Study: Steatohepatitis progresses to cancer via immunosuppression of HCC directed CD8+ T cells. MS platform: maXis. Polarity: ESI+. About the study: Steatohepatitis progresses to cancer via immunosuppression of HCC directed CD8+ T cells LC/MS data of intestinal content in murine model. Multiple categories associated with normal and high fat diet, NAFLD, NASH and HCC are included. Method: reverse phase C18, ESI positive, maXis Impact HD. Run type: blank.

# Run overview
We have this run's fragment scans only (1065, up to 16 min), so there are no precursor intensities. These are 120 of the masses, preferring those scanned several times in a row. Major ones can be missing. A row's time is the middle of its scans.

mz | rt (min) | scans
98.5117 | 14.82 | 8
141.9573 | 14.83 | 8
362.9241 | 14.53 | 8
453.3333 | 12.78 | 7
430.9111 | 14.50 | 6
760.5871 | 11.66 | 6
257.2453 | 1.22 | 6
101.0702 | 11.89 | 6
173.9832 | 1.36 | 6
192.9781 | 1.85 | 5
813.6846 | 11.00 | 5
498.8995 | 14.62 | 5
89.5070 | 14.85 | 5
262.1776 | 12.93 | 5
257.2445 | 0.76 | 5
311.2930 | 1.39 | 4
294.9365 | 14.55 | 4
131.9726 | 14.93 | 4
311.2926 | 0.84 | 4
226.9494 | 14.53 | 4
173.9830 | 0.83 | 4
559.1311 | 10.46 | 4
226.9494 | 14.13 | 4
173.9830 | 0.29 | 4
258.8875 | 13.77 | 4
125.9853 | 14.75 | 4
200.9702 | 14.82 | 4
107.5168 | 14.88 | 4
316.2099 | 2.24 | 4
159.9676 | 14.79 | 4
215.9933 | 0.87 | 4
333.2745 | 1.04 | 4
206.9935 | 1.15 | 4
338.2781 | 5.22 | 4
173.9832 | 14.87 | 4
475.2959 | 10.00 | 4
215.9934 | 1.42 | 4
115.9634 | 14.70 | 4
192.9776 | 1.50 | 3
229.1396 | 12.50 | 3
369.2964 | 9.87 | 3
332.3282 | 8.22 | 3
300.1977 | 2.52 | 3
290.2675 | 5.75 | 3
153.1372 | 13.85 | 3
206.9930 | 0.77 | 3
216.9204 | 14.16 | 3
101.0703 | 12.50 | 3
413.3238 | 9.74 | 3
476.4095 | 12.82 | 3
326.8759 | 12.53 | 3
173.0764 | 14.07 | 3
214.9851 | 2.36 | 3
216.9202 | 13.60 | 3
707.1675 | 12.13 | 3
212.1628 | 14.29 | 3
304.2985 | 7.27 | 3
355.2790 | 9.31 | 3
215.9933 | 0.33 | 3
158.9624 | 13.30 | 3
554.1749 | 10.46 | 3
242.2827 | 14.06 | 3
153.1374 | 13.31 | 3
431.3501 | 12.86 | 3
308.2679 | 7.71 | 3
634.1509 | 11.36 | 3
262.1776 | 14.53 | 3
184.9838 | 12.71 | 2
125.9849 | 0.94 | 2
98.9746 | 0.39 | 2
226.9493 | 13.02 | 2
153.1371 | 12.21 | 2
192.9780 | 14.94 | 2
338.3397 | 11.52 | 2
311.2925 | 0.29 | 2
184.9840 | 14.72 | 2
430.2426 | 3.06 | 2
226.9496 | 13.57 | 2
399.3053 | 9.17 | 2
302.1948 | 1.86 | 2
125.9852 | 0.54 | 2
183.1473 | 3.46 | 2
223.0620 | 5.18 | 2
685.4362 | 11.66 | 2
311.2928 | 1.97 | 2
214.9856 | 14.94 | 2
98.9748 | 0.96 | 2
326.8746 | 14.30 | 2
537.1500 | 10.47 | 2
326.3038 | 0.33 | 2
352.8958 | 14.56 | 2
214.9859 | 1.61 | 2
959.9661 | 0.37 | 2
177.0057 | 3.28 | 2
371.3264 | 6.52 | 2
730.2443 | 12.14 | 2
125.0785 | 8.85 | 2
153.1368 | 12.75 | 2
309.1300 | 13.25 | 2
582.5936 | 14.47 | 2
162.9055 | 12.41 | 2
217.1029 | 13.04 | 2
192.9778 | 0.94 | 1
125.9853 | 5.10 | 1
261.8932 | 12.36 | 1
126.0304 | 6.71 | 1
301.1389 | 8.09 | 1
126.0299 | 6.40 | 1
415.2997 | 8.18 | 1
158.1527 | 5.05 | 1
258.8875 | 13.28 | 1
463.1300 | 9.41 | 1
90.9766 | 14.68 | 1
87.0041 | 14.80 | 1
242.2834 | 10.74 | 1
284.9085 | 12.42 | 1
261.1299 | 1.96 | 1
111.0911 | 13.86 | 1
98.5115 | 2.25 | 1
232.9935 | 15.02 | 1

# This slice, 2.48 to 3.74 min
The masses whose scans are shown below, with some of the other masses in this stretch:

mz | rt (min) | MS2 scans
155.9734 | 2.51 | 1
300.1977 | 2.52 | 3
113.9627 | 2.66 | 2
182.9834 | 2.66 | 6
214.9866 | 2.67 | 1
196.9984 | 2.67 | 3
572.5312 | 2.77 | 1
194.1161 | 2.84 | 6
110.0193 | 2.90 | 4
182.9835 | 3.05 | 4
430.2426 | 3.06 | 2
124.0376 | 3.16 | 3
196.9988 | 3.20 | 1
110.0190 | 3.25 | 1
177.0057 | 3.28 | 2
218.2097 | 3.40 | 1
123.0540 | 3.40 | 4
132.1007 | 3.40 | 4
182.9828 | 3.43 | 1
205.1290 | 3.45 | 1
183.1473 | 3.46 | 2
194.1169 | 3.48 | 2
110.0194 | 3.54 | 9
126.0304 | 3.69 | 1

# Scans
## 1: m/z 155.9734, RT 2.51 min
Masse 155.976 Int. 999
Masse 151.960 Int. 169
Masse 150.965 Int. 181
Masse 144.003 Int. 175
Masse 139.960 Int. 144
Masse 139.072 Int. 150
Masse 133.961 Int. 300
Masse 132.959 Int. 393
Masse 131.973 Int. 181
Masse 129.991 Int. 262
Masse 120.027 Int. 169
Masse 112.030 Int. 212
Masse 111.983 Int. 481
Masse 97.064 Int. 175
Likely inorganic or metal-containing ion. A better scan would help confirm this.

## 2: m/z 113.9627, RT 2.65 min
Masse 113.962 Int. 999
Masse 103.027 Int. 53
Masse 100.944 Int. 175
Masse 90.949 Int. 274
Likely iron adduct ion: FeC2H4NO+. A better scan would help confirm this.

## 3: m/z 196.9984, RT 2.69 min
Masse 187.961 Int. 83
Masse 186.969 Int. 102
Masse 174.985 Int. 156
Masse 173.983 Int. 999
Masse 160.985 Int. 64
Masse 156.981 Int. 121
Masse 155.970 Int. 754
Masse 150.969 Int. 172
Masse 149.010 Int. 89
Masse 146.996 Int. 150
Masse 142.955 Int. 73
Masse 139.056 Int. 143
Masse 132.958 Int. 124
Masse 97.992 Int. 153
Likely inorganic or metal-containing ion.

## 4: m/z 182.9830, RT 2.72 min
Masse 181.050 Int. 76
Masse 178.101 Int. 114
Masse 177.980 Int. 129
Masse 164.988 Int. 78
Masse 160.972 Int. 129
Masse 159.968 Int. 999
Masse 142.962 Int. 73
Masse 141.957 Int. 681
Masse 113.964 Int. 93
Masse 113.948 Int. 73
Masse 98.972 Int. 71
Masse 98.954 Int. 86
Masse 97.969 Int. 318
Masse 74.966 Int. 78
Likely inorganic or metal-containing ion. A better scan would help confirm this.

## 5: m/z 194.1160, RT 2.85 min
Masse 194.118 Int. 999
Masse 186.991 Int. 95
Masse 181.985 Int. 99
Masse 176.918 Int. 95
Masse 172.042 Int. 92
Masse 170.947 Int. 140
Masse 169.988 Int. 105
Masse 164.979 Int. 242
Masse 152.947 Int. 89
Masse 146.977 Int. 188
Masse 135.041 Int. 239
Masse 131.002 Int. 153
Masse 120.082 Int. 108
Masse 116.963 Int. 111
Ion formula probably C11H16NO2+. A better scan would help confirm this.

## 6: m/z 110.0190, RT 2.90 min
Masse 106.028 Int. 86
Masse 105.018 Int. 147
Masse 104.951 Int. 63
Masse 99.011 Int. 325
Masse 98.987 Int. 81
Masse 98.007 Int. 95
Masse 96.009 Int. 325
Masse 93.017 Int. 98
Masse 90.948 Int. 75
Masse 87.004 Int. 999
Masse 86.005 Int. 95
Likely inorganic or metal-containing ion.

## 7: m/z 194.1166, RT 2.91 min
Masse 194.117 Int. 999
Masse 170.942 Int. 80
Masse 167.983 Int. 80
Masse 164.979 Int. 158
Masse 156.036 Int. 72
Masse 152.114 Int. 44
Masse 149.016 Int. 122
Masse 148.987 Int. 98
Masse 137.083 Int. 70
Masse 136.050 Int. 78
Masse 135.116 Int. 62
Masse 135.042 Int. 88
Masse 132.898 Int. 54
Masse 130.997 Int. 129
Ion formula probably C11H16NO2+. A better scan would help confirm this.

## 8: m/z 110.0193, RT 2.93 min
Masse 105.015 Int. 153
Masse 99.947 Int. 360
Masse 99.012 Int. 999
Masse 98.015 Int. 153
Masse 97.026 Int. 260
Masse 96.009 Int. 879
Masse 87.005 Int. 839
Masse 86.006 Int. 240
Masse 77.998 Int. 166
Likely inorganic or metal-containing ion.

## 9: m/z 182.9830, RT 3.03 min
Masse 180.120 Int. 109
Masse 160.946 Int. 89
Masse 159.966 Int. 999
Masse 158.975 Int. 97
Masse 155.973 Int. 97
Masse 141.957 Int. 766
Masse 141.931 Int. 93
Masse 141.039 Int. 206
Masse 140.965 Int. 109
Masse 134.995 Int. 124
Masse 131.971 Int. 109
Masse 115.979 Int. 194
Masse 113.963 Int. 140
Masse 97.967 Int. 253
Likely inorganic or metal-containing ion. A better scan would help confirm this.

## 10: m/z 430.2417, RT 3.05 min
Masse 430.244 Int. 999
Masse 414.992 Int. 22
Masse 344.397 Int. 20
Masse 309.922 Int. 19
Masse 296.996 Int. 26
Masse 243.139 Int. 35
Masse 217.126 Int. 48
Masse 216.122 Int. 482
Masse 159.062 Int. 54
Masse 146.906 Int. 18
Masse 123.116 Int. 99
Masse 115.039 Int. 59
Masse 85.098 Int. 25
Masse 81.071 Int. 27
[M+H]+ of C21H35NO8; best candidate, uncertain: COC(=O)CCC(=O)OCCN1C(C)(C)CC(OC(=O)CCC(=O)OC)CC1(C)C. A better scan would help confirm this.
Possible structures for C21H35NO8 [M+H]+ (probability): COC(=O)CCC(=O)OCCN1C(C)(C)CC(OC(=O)CCC(=O)OC)CC1(C)C, p=0.61; something else, p=0.39

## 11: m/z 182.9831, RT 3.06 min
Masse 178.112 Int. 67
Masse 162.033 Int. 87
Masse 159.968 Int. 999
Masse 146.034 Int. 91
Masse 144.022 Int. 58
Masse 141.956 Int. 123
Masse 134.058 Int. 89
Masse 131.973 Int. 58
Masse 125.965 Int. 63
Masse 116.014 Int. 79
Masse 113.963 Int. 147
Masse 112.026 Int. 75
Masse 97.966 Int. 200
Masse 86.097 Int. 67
Likely inorganic or metal-containing ion.

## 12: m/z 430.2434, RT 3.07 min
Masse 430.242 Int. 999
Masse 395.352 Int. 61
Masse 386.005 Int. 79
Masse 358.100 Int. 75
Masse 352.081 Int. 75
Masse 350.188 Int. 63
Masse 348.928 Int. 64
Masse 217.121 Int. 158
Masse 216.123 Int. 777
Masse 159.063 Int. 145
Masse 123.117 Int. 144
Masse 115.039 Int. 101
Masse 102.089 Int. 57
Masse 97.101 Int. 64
[M+H]+ of C21H35NO8; best candidate, uncertain: COC(=O)CCC(=O)OCCN1C(C)(C)CC(OC(=O)CCC(=O)OC)CC1(C)C. Likely class: Carboxylic acids and derivatives. A better scan would help confirm this.
Possible structures for C21H35NO8 [M+H]+ (probability): COC(=O)CCC(=O)OCCN1C(C)(C)CC(OC(=O)CCC(=O)OC)CC1(C)C, p=0.62; something else, p=0.38

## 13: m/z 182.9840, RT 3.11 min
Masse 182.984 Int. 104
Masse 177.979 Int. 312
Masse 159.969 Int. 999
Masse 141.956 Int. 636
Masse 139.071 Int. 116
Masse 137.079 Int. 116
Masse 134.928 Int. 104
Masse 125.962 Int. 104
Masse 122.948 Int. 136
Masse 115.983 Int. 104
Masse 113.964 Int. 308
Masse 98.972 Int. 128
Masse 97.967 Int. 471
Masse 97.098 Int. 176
Likely inorganic or metal-containing ion. A better scan would help confirm this.

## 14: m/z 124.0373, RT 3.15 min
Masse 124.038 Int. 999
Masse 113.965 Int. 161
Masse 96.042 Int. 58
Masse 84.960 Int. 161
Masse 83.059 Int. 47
Likely inorganic or metal-containing ion. A better scan would help confirm this.

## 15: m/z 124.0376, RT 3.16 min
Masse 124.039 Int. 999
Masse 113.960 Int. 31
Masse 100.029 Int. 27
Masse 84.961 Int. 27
Likely inorganic or metal-containing ion. A better scan would help confirm this.

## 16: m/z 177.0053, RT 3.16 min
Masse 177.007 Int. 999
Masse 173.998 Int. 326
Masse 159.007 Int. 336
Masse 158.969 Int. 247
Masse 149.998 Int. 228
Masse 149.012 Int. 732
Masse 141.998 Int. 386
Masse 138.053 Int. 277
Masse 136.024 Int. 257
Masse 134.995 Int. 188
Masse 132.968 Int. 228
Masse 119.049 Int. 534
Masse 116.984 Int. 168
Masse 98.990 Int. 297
Losses from the precursor: CO to 149.012, C2H2O to 134.995, C2H4O2 to 116.984.

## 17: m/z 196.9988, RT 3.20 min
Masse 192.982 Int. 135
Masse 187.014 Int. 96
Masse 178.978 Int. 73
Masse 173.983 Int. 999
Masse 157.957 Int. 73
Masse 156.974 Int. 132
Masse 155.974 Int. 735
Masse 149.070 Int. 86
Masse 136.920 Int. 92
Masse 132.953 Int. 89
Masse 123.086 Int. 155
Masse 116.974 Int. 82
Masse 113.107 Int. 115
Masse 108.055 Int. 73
Likely inorganic or metal-containing ion.

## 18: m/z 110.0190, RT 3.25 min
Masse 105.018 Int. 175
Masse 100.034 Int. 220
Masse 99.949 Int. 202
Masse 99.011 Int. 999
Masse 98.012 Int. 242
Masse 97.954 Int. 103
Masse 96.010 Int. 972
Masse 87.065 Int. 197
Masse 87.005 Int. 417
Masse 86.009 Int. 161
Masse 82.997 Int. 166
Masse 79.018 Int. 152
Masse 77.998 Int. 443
Likely inorganic or metal-containing ion.

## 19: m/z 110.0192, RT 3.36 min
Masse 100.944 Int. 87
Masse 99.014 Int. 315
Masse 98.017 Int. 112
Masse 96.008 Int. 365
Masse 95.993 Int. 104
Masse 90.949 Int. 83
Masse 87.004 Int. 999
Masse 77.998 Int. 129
Likely inorganic or metal-containing ion.

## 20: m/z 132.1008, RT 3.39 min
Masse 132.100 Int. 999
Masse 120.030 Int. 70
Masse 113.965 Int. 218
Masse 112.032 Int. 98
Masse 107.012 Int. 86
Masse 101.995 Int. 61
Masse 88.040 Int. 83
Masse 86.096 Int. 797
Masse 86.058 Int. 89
Ranked ion formulas (unconfirmed): C6H14NO2+ 0.22. Losses from the precursor: CH2O2 to 86.096, C2H6O to 86.058.

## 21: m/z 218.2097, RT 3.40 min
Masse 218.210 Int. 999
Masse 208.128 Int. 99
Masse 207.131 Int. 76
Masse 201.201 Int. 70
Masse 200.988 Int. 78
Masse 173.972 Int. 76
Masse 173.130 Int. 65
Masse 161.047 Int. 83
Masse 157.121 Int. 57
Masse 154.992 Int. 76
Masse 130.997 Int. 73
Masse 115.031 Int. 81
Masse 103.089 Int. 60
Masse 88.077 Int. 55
Ion formula probably C12H28NO2+. A better scan would help confirm this.

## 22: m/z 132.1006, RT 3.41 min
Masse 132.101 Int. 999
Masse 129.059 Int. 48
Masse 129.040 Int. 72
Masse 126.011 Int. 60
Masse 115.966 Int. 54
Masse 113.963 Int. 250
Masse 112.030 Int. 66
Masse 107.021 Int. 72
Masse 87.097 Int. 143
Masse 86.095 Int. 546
The ion is C6H14NO2+. A better scan would help confirm this.

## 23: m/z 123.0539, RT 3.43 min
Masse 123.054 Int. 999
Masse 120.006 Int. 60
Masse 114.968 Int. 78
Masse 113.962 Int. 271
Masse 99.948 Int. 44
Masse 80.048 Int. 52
Ion formula probably C6H7N2O+. A better scan would help confirm this.

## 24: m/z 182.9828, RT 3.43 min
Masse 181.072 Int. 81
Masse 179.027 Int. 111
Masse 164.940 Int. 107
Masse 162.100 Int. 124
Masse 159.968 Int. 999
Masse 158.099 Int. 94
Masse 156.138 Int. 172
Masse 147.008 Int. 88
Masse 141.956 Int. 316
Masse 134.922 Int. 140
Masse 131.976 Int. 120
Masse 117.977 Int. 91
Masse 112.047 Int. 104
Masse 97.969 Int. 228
Likely inorganic or metal-containing ion. A better scan would help confirm this.

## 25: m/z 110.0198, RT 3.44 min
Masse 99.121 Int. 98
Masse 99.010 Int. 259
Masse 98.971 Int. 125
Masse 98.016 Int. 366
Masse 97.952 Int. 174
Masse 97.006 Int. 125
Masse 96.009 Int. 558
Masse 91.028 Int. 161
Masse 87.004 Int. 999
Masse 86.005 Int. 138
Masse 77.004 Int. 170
Likely inorganic or metal-containing ion.

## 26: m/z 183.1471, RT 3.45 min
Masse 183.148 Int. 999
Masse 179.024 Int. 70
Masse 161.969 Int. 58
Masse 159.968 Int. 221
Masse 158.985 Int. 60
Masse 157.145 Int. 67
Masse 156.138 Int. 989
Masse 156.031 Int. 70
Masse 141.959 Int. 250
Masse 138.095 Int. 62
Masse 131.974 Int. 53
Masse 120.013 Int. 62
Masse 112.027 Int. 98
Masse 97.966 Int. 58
Ion C10H19N2O+, likely [M+H]+ of C10H18N2O; structure open. A better scan would help confirm this.

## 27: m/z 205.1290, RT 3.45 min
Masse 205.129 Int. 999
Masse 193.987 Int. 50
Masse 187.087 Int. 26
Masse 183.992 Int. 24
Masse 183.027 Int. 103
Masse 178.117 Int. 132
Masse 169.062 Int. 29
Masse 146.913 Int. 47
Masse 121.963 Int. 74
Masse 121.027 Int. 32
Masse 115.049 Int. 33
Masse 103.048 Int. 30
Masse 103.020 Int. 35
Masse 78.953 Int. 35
Comes out with scan 26, and the two masses fit one molecule, C10H18N2O, as [M+H]+ there and [M+Na]+ here. So this ion is probably C10H18N2NaO+.

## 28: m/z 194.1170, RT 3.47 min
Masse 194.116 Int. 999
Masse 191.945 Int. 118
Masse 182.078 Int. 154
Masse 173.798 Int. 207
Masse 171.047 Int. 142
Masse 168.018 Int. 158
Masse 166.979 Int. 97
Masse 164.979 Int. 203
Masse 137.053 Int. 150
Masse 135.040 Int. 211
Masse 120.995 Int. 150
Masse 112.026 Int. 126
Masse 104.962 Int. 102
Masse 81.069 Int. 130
The ion is C11H16NO2+. A better scan would help confirm this. Much of the strong signal is not assigned to this ion.

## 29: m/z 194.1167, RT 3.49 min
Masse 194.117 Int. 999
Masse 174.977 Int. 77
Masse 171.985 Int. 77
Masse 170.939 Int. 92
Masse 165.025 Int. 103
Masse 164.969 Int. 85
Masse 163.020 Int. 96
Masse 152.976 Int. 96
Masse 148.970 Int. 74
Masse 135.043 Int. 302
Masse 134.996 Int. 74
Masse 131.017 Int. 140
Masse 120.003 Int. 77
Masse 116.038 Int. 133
The ion is C11H16NO2+. A better scan would help confirm this.

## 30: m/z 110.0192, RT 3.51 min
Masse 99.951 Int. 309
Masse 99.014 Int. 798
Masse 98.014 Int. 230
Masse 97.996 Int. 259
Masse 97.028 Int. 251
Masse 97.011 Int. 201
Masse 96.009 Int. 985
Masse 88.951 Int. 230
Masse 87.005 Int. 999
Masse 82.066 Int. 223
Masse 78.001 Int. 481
Likely inorganic or metal-containing ion.

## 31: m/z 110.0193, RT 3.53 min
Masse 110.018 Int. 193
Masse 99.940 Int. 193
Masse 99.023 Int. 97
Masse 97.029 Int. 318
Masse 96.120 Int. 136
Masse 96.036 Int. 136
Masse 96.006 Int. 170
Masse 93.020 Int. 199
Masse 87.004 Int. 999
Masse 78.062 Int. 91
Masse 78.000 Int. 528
Likely inorganic or metal-containing ion. A better scan would help confirm this.

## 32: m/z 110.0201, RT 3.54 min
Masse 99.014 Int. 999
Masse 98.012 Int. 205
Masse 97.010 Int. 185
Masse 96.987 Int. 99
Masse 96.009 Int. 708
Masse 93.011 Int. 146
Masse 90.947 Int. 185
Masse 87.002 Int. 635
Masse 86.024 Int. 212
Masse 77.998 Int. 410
Likely inorganic or metal-containing ion.

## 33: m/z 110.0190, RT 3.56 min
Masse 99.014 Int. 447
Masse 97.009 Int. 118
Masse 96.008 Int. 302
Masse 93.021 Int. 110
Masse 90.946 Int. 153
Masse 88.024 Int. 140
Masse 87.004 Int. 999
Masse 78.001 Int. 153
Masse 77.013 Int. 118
Likely inorganic or metal-containing ion.

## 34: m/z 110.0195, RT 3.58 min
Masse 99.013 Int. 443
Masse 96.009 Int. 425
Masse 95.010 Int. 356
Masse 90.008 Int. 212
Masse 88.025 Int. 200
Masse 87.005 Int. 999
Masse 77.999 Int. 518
Likely inorganic or metal-containing ion.

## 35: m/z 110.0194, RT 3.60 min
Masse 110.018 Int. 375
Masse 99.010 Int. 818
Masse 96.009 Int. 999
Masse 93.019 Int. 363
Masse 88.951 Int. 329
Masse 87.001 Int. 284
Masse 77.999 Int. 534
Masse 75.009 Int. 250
Likely inorganic or metal-containing ion. A better scan would help confirm this.

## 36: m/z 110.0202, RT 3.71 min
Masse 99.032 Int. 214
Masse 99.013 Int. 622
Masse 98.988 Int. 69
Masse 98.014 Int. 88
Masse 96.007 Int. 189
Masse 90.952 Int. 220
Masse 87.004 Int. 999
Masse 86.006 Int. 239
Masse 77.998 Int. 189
Likely inorganic or metal-containing ion. A better scan would help confirm this.

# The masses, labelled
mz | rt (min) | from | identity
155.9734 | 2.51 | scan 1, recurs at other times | probably an inorganic or metal-containing ion (perhaps background, or a peak's tail)
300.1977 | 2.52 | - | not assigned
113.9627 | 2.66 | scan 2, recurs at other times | probably an iron adduct ion (perhaps background, or a peak's tail)
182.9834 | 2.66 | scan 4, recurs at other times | probably an inorganic or metal-containing ion (perhaps background, or a peak's tail)
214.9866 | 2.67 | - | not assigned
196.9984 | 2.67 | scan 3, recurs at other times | probably an inorganic or metal-containing ion (perhaps background, or a peak's tail)
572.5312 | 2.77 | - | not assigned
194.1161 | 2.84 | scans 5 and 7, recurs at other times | tentatively C11H16NO2+ (perhaps background, or a peak's tail)
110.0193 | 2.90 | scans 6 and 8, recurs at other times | probably an inorganic or metal-containing ion (perhaps background, or a peak's tail)
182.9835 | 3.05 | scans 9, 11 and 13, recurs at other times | probably an inorganic or metal-containing ion (perhaps background, or a peak's tail)
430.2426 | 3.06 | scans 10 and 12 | tentatively COC(=O)CCC(=O)OCCN1C(C)(C)CC(OC(=O)CCC(=O)OC)CC1(C)C, C21H35NO8 [M+H]+, usually a lab contaminant
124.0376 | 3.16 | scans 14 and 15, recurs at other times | probably an inorganic or metal-containing ion (perhaps background, or a peak's tail)
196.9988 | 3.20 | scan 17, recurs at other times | probably an inorganic or metal-containing ion (perhaps background, or a peak's tail)
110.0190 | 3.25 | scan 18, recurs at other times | probably an inorganic or metal-containing ion (perhaps background, or a peak's tail)
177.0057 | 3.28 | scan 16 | not assigned
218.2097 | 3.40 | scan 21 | tentatively C12H28NO2+
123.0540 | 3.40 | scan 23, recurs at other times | tentatively C6H7N2O+ (perhaps background, or a peak's tail)
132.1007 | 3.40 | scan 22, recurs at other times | probably C6H14NO2+ (perhaps background, or a peak's tail)
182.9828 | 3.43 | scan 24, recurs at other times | probably an inorganic or metal-containing ion (perhaps background, or a peak's tail)
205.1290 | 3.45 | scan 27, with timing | probably [M+Na]+ of the molecule that gives 183.1473 (C10H18N2O)
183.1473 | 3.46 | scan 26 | probably C10H18N2O [M+H]+
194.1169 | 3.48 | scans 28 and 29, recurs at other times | probably C11H16NO2+ (the spectrum may be mixed) (perhaps background, or a peak's tail)
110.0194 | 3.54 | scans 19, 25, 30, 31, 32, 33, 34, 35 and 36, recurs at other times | probably an inorganic or metal-containing ion (perhaps background, or a peak's tail)
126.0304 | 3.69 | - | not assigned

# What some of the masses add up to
- At 3.46 min, 2 masses probably come from one molecule, C10H18N2O: 183.1473 [M+H]+ and 205.1290 [M+Na]+.